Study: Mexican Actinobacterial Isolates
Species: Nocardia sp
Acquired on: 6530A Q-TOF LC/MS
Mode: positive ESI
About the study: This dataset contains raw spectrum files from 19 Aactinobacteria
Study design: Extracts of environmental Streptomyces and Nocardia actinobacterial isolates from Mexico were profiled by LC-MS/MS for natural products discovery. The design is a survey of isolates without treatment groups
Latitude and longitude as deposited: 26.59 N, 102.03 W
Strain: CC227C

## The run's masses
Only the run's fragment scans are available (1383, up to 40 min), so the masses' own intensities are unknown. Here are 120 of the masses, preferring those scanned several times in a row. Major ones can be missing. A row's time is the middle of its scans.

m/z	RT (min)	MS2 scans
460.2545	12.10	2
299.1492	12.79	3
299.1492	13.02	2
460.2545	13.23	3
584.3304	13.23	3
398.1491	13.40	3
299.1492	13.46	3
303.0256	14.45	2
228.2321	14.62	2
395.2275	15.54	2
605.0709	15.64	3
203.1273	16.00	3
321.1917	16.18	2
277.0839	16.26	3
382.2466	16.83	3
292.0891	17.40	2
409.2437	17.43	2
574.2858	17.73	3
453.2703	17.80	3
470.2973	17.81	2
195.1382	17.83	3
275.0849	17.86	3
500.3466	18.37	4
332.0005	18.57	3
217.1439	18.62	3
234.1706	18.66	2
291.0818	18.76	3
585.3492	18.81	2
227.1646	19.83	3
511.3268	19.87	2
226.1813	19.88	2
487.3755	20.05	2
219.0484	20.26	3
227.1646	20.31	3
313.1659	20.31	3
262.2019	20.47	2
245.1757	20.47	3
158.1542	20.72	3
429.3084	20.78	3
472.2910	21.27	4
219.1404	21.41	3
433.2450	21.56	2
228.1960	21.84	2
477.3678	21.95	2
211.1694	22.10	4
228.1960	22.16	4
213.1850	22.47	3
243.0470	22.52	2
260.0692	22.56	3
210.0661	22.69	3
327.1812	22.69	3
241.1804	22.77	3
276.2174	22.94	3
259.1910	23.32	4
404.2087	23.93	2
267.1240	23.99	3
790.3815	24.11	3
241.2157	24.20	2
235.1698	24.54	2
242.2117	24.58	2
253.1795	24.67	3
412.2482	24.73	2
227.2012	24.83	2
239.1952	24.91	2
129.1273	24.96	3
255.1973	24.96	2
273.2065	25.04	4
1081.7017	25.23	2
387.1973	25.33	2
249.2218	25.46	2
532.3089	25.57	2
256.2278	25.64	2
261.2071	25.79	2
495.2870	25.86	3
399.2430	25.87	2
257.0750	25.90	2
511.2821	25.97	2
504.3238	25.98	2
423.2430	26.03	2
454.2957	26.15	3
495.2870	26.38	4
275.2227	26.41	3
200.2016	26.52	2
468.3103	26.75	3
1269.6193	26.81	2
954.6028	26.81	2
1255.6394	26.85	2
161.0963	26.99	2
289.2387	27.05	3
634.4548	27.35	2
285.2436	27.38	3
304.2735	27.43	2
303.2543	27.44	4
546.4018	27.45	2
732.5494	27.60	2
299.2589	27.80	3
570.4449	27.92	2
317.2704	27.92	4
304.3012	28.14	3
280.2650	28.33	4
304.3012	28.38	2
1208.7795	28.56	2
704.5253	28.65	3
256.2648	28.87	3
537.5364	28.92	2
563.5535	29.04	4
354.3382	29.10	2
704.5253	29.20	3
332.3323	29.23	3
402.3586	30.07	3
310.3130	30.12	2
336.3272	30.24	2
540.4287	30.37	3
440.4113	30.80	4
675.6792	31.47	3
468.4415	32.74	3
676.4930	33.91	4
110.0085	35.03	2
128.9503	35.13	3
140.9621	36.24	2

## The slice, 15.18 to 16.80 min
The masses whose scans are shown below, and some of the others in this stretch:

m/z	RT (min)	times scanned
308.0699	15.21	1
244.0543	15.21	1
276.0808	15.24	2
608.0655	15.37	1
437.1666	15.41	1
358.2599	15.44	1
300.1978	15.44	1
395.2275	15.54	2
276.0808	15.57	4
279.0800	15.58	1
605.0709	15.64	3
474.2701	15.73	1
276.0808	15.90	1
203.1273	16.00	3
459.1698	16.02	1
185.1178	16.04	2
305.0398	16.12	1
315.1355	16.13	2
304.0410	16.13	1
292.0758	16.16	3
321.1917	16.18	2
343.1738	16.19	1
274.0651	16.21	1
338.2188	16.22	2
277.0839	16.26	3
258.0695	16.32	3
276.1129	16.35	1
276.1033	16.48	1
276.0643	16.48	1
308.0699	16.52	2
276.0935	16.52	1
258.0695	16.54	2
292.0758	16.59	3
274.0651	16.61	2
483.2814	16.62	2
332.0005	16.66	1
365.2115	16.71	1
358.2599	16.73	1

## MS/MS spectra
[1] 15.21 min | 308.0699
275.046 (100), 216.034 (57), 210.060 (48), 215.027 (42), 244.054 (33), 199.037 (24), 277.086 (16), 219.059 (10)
Losses from the precursor: CH2O2 + H2O to 244.054. Tentative formulas, best first: C13H14N3O4S+, score 0.70. The first would be C13H13N3O4S as [M+H]+.

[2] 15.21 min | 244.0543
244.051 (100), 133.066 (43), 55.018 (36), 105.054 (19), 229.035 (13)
Ion formula C12H10N3OS+; adduct and structure open. May be an in-source fragment.

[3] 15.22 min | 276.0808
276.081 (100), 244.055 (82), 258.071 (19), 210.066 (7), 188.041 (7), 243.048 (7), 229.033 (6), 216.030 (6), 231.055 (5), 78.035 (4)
Assigned ions: 258.071 C13H12N3OS+, 244.055 C12H10N3OS+, 210.066 C12H8N3O+. [M+H]+ of C13H13N3O2S. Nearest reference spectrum Collismycin A, COc1cc(-c2ccccn2)nc(C=NO)c1SC; the fit is partial, so an isomer is as likely. Compound class: Organoheterocyclic compounds / Pyridines and derivatives.

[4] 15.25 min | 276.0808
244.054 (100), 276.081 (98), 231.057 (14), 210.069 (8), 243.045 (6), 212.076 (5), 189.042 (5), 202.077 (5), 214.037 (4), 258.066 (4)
C13H13N3O2S, [M+H]+: Collismycin A or an isomer (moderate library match). COc1cc(-c2ccccn2)nc(C=NO)c1SC. Class: Pyridines and derivatives.

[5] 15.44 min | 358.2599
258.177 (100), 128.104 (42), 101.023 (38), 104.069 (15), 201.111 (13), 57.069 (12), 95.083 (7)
Low-mass fragments fit 104.069 C4H10NO2+, 57.069 C4H9+.

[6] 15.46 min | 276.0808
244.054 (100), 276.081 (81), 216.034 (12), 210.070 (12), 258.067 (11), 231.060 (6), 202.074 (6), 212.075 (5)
Fragments: 258.067 C13H12N3OS+, 244.054 C12H10N3OS+, 231.060 C12H11N2OS+, 210.070 C9H12N3OS+. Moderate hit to Collismycin A, COc1cc(-c2ccccn2)nc(C=NO)c1SC; C13H13N3O2S as [M+H]+. The formula is firmer than the structure. Compound class: Organoheterocyclic compounds > Pyridines and derivatives.

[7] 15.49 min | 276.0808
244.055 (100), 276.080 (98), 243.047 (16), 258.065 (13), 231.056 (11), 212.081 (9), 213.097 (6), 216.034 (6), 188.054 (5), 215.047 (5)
Fragment formulas: 244.055 C12H10N3OS+, 231.056 C12H11N2OS+, 212.081 C12H10N3O+. C13H13N3O2S, [M+H]+: Collismycin A or an isomer (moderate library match). C(=NO)c1nc(-c2ccccn2)cc(OC)c1SC. Belongs to Organoheterocyclic compounds / Pyridines and derivatives.

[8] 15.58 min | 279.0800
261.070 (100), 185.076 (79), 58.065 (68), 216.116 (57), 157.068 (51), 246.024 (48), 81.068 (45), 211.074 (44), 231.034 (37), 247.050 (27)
Losses from the precursor: H2O to 261.070. Low-mass fragments fit 58.065 C3H8N+.

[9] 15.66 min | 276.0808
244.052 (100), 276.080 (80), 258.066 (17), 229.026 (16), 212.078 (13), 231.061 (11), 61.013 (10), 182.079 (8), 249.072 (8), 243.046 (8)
Losses from the precursor: CH4O to 244.052. Peaks explained: 249.072 C12H13N2O2S+, 244.052 C12H10N3OS+. Tentatively Collismycin A, COc1cc(-c2ccccn2)nc(C=NO)c1SC (C13H13N3O2S, [M+H]+). Confidence 0.67. Likely class: Pyridines and derivatives.
Chance of each structure for C13H13N3O2S [M+H]+:
- Collismycin A, COc1cc(-c2ccccn2)nc(C=NO)c1SC (0.67)
- not listed (0.33)

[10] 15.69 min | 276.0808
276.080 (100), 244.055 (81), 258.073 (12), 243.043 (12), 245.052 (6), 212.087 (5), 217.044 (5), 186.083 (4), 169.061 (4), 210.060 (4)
Level 3: C13H13N3O2S | [M+H]+ | Collismycin A or isomer | COc1cc(-c2ccccn2)nc(C=NO)c1SC

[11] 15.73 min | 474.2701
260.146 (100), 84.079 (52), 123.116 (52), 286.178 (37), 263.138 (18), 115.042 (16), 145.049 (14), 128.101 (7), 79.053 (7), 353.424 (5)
Likely formula C23H39NO9 ([M+H]+, ion C23H40NO9+). A better scan would help confirm this. Confidence 0.79.
Chance of each structure for C23H39NO9 [M+H]+:
- COC(=O)CCC(=O)OCCOCCN1C(C)(C)CC(OC(=O)CCC(=O)OC)CC1(C)C (in silico) (0.16)
- not listed (0.84)

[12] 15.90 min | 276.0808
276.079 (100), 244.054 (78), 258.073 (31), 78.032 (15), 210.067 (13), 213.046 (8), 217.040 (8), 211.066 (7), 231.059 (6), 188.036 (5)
Losses from the precursor: CH4O to 244.054. Tentatively Collismycin A, COc1cc(-c2ccccn2)nc(C=NO)c1SC or a related isomer (C13H13N3O2S, [M+H]+). Confidence 0.67. Likely class: Pyridines and derivatives.
Chance of each structure for C13H13N3O2S [M+H]+:
- Collismycin A, COc1cc(-c2ccccn2)nc(C=NO)c1SC (0.33)
- not listed (0.67)

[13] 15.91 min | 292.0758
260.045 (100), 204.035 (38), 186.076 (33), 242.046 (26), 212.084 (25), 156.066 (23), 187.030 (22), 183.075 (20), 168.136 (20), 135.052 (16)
Best ion formula, uncertain: C13H14N3O3S+. Some main peaks are unassigned, so the spectrum may be mixed.

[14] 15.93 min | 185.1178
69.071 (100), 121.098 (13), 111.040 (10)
Likely formula C10H16O3 ([M+H]+, ion C10H17O3+). Confidence 0.77.

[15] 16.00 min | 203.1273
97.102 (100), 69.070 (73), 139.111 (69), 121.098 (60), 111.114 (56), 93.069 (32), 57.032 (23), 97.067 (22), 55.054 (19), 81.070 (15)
Peaks explained: 139.111 C9H15O+, 97.102 C7H13+, 69.070 C5H9+. Likely formula C10H18O4 ([M+H]+, ion C10H19O4+). Confidence 0.95. Likely class: Fatty Acyls.
Chance of each structure for C10H18O4 [M+H]+:
- Sebacic acid, O=C(O)CCCCCCCCC(=O)O (0.49)
- not listed (0.51)

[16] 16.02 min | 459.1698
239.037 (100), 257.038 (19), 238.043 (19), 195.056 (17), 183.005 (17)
Tentative formulas, best first: C22H27N4O5S+, score 0.12.

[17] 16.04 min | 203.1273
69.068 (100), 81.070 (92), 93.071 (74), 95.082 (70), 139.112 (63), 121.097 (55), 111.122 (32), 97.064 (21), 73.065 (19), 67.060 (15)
Likely formula C10H18O4 ([M+H]+, ion C10H19O4+). Confidence 0.89.
Chance of each structure for C10H18O4 [M+H]+:
- Sebacic acid, O=C(O)CCCCCCCCC(=O)O (0.22)
- not listed (0.78)

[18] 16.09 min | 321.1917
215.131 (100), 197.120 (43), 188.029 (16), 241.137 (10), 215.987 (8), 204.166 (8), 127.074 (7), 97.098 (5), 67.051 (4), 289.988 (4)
Best ion formula, uncertain: C15H29O7+. A better scan would help confirm this. Some main peaks are unassigned, so the spectrum may be mixed.

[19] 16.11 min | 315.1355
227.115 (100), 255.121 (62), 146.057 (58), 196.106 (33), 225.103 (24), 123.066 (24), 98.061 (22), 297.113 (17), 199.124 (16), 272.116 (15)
Best ion formula, uncertain: C17H19N2O4+. A better scan would help confirm this.

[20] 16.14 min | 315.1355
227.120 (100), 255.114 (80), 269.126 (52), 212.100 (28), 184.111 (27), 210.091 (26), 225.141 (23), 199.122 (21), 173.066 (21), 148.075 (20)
Losses from the precursor: C2H4O2 to 255.114. Best ion formula, uncertain: C17H19N2O4+. Confidence 0.69.

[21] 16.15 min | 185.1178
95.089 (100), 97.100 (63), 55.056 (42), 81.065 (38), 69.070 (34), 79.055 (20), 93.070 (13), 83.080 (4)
Likely formula C10H16O3 ([M+H]+, ion C10H17O3+). Confidence 0.86.
Chance of each structure for C10H16O3 [M+H]+:
- (5,5-dimethyl-2-oxocyclohexyl) acetate, CC(=O)OC1CC(C)(C)CCC1=O (0.14)
- 7-hydroxy-2,4-dimethylocta-2,4-dienoic acid, CC(=CCC(C)O)C=C(C)C(=O)O (0.05)
- (4,4-dimethyl-2-oxocyclohexyl) acetate, CC(=O)OC1CCC(C)(C)CC1=O (0.05)
- not listed (0.76)

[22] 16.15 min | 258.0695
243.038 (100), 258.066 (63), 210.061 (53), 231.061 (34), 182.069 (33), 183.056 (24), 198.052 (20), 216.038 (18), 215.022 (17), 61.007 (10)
Best ion formula, uncertain: C13H12N3OS+. This ion alone may not settle the call. Some main peaks are unassigned, so the spectrum may be mixed.

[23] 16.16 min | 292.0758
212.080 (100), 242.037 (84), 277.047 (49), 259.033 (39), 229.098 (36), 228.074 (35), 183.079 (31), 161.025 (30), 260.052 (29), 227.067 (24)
Tentatively Pyrisulfoxin A, COc1cc(-c2ccccn2)nc(C=NO)c1[S+](C)[O-] (C13H13N3O3S, [M+H]+). Confidence 0.67.
Chance of each structure for C13H13N3O3S [M+H]+:
- Pyrisulfoxin A, COc1cc(-c2ccccn2)nc(C=NO)c1[S+](C)[O-] (0.67)
- not listed (0.33)

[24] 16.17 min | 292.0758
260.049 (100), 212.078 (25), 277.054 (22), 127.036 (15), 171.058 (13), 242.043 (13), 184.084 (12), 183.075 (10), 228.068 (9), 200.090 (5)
Losses from the precursor: CH4O to 260.049. Assigned product ions: 260.049 C12H10N3O2S+, 183.075 C8H11N2O3+, 171.058 C7H11N2OS+. Tentatively Pyrisulfoxin A, COc1cc(-c2ccccn2)nc(C=NO)c1[S+](C)[O-] or a related isomer (C13H13N3O3S, [M+H]+). Confidence 0.52.
Chance of each structure for C13H13N3O3S [M+H]+:
- Pyrisulfoxin A, COc1cc(-c2ccccn2)nc(C=NO)c1[S+](C)[O-] (0.37)
- COSc1c(OC)cc(-c2ccccn2)nc1C=NO (0.05)
- not listed (0.58)

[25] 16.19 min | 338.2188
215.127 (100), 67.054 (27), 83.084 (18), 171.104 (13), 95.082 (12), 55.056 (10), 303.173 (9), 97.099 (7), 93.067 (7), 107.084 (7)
Low-mass fragments fit 83.084 C6H11+, 55.056 C4H7+.

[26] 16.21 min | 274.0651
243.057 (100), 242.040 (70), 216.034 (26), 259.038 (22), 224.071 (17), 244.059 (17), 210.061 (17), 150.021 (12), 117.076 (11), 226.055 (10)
Losses from the precursor: CH4O to 242.040. Best ion formula, uncertain: C13H12N3O2S+. This ion alone may not settle the call.

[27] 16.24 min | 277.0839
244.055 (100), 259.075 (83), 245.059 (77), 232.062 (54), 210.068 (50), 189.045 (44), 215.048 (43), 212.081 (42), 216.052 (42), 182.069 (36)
Losses from the precursor: H2O to 259.075, CH4O to 245.059, CH3NO to 232.062. Tentatively Collismycin A, COc1cc(-c2ccccn2)nc(C=NO)c1SC or a related isomer (C13H13N3O2S, [M+H]+). What was isolated is the M+1 isotope of that ion. Confidence 0.51.

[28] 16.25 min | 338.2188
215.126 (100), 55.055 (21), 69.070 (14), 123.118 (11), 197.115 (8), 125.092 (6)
Low-mass fragments fit 123.118 C9H15+, 69.070 C5H9+, 55.055 C4H7+.

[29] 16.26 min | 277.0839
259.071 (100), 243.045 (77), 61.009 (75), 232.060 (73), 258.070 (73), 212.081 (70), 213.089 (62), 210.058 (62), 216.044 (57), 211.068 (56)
Losses from the precursor: H2O to 259.071, CH3NO to 232.060. Best ion formula, uncertain: C13H14N3O2S+. What was isolated is the M+1 isotope of that ion. Confidence 0.60.

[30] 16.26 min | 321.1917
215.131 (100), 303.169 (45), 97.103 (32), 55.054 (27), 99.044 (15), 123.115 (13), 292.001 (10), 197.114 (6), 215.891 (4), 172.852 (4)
Best ion formula, uncertain: C15H29O7+. A better scan would help confirm this. Some main peaks are unassigned, so the spectrum may be mixed.

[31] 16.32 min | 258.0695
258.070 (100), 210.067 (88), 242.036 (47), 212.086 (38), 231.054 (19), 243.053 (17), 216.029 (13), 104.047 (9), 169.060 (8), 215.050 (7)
Losses from the precursor: CH4S to 210.067. Best ion formula, uncertain: C13H12N3OS+. This ion alone may not settle the call. Confidence 0.75.

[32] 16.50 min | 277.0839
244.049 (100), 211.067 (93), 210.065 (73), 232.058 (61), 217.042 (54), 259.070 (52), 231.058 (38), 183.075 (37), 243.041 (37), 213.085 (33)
Losses from the precursor: H2O to 259.070. Best ion formula, uncertain: C13H14N3O2S+. What was isolated is the M+1 isotope of that ion.

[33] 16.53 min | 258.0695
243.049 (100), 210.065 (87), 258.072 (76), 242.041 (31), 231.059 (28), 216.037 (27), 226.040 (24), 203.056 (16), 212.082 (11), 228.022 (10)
Losses from the precursor: HCN to 231.059, CH4S to 210.065. Best ion formula, uncertain: C13H12N3OS+.

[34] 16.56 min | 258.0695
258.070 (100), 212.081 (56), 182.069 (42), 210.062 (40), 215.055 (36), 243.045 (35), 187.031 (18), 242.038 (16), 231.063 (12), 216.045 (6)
Fragments: 242.038 C12H8N3OS+, 212.081 C12H10N3O+, 187.031 C10H7N2S+, 182.069 C11H8N3+. Likely formula C13H11N3OS ([M+H]+, ion C13H12N3OS+). Confidence 0.81.

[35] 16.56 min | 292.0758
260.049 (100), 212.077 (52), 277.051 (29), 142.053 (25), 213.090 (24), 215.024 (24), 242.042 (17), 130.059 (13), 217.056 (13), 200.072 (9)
Losses from the precursor: CH4O to 260.049. Peaks explained: 260.049 C12H10N3O2S+, 130.059 C4H8N3O2+. Tentatively Pyrisulfoxin A, COc1cc(-c2ccccn2)nc(C=NO)c1[S+](C)[O-] or a related isomer (C13H13N3O3S, [M+H]+). Confidence 0.52.
Chance of each structure for C13H13N3O3S [M+H]+:
- Pyrisulfoxin A, COc1cc(-c2ccccn2)nc(C=NO)c1[S+](C)[O-] (0.36)
- COSc1c(OC)cc(-c2ccccn2)nc1C=NO (0.05)
- not listed (0.59)

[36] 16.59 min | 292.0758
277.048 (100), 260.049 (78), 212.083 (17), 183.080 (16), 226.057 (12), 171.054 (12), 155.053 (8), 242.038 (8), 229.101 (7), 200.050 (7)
Losses from the precursor: CH4O to 260.049. Tentatively Pyrisulfoxin A, COc1cc(-c2ccccn2)nc(C=NO)c1[S+](C)[O-] (C13H13N3O3S, [M+H]+). A better scan would help confirm this. Confidence 0.59.
Chance of each structure for C13H13N3O3S [M+H]+:
- Pyrisulfoxin A, COc1cc(-c2ccccn2)nc(C=NO)c1[S+](C)[O-] (0.59)
- COSc1c(OC)cc(-c2ccccn2)nc1C=NO (0.04)
- not listed (0.37)

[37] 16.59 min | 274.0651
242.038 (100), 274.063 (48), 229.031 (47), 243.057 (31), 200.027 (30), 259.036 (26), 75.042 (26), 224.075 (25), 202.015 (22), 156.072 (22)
Losses from the precursor: CH4O to 242.038. Likely formula C13H11N3O2S ([M+H]+, ion C13H12N3O2S+).

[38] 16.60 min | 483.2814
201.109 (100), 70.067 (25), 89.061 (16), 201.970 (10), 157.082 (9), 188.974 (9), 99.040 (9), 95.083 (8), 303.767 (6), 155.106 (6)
Low-mass fragments fit 89.061 C4H9O2+, 70.067 C4H8N+. Commonly read as 89.061 (polyethylene glycol unit), 70.067 (proline immonium), though other structures fit.

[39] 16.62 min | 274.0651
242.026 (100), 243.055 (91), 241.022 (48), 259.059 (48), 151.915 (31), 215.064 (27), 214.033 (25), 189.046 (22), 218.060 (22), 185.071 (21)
Best ion formula, uncertain: C13H12N3O2S+. A better scan would help confirm this. Some main peaks are unassigned, so the spectrum may be mixed.

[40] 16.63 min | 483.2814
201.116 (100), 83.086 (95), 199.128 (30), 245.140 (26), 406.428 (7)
Ion formula C22H43O11+; adduct and structure open. A better scan would help confirm this. Some main peaks are unassigned, so the spectrum may be mixed.

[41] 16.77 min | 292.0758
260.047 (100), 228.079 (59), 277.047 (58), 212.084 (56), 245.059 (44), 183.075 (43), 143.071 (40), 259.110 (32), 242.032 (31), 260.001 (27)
Losses from the precursor: CH4O to 260.047. Tentatively Pyrisulfoxin A, COc1cc(-c2ccccn2)nc(C=NO)c1[S+](C)[O-] (C13H13N3O3S, [M+H]+).

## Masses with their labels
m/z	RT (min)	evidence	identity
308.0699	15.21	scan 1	unassigned
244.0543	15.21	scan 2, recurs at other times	probably C12H10N3OS+ (perhaps background, or a peak's tail)
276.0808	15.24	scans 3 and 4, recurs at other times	tentatively Collismycin A or an isomer, C13H13N3O2S [M+H]+ (perhaps background, or a peak's tail)
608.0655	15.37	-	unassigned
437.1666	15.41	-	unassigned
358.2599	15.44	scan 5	unassigned
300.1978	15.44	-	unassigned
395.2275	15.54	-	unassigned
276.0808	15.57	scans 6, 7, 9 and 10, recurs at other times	tentatively Collismycin A or an isomer, C13H13N3O2S [M+H]+ (perhaps background, or a peak's tail)
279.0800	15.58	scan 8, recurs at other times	unassigned (perhaps background, or a peak's tail)
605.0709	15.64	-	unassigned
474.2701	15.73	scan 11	probably C23H39NO9 [M+H]+
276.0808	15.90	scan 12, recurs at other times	tentatively Collismycin A or an isomer, C13H13N3O2S [M+H]+ (perhaps background, or a peak's tail)
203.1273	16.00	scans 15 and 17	probably C10H18O4 [M+H]+
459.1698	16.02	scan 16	unassigned
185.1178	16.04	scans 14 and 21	probably C10H16O3 [M+H]+
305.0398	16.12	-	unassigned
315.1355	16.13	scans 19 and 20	tentatively C17H19N2O4+
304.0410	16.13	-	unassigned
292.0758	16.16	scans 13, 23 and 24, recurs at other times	tentatively Pyrisulfoxin A, C13H13N3O3S [M+H]+ (perhaps background, or a peak's tail)
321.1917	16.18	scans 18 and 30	tentatively C15H29O7+ (the spectrum may be mixed), in a PEG-type series, so probably a contaminant
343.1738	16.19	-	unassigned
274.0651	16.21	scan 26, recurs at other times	tentatively C13H12N3O2S+ (perhaps background, or a peak's tail)
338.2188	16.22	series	probably a PEG-type polymer or detergent, one of a series 44.026 Da apart in neutral mass
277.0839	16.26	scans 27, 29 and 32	perhaps an isotope peak of C13H14N3O2S+
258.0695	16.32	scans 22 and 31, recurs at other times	tentatively C13H12N3OS+ (the spectrum may be mixed) (perhaps background, or a peak's tail)
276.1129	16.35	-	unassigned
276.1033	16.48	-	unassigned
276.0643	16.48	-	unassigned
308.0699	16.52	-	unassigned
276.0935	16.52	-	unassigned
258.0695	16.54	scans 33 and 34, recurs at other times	probably C13H11N3OS [M+H]+ (perhaps background, or a peak's tail)
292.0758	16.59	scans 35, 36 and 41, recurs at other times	tentatively Pyrisulfoxin A or an isomer, C13H13N3O3S [M+H]+ (perhaps background, or a peak's tail)
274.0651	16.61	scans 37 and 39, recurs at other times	probably C13H11N3O2S [M+H]+ (perhaps background, or a peak's tail)
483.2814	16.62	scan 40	probably C22H43O11+ (the spectrum may be mixed)
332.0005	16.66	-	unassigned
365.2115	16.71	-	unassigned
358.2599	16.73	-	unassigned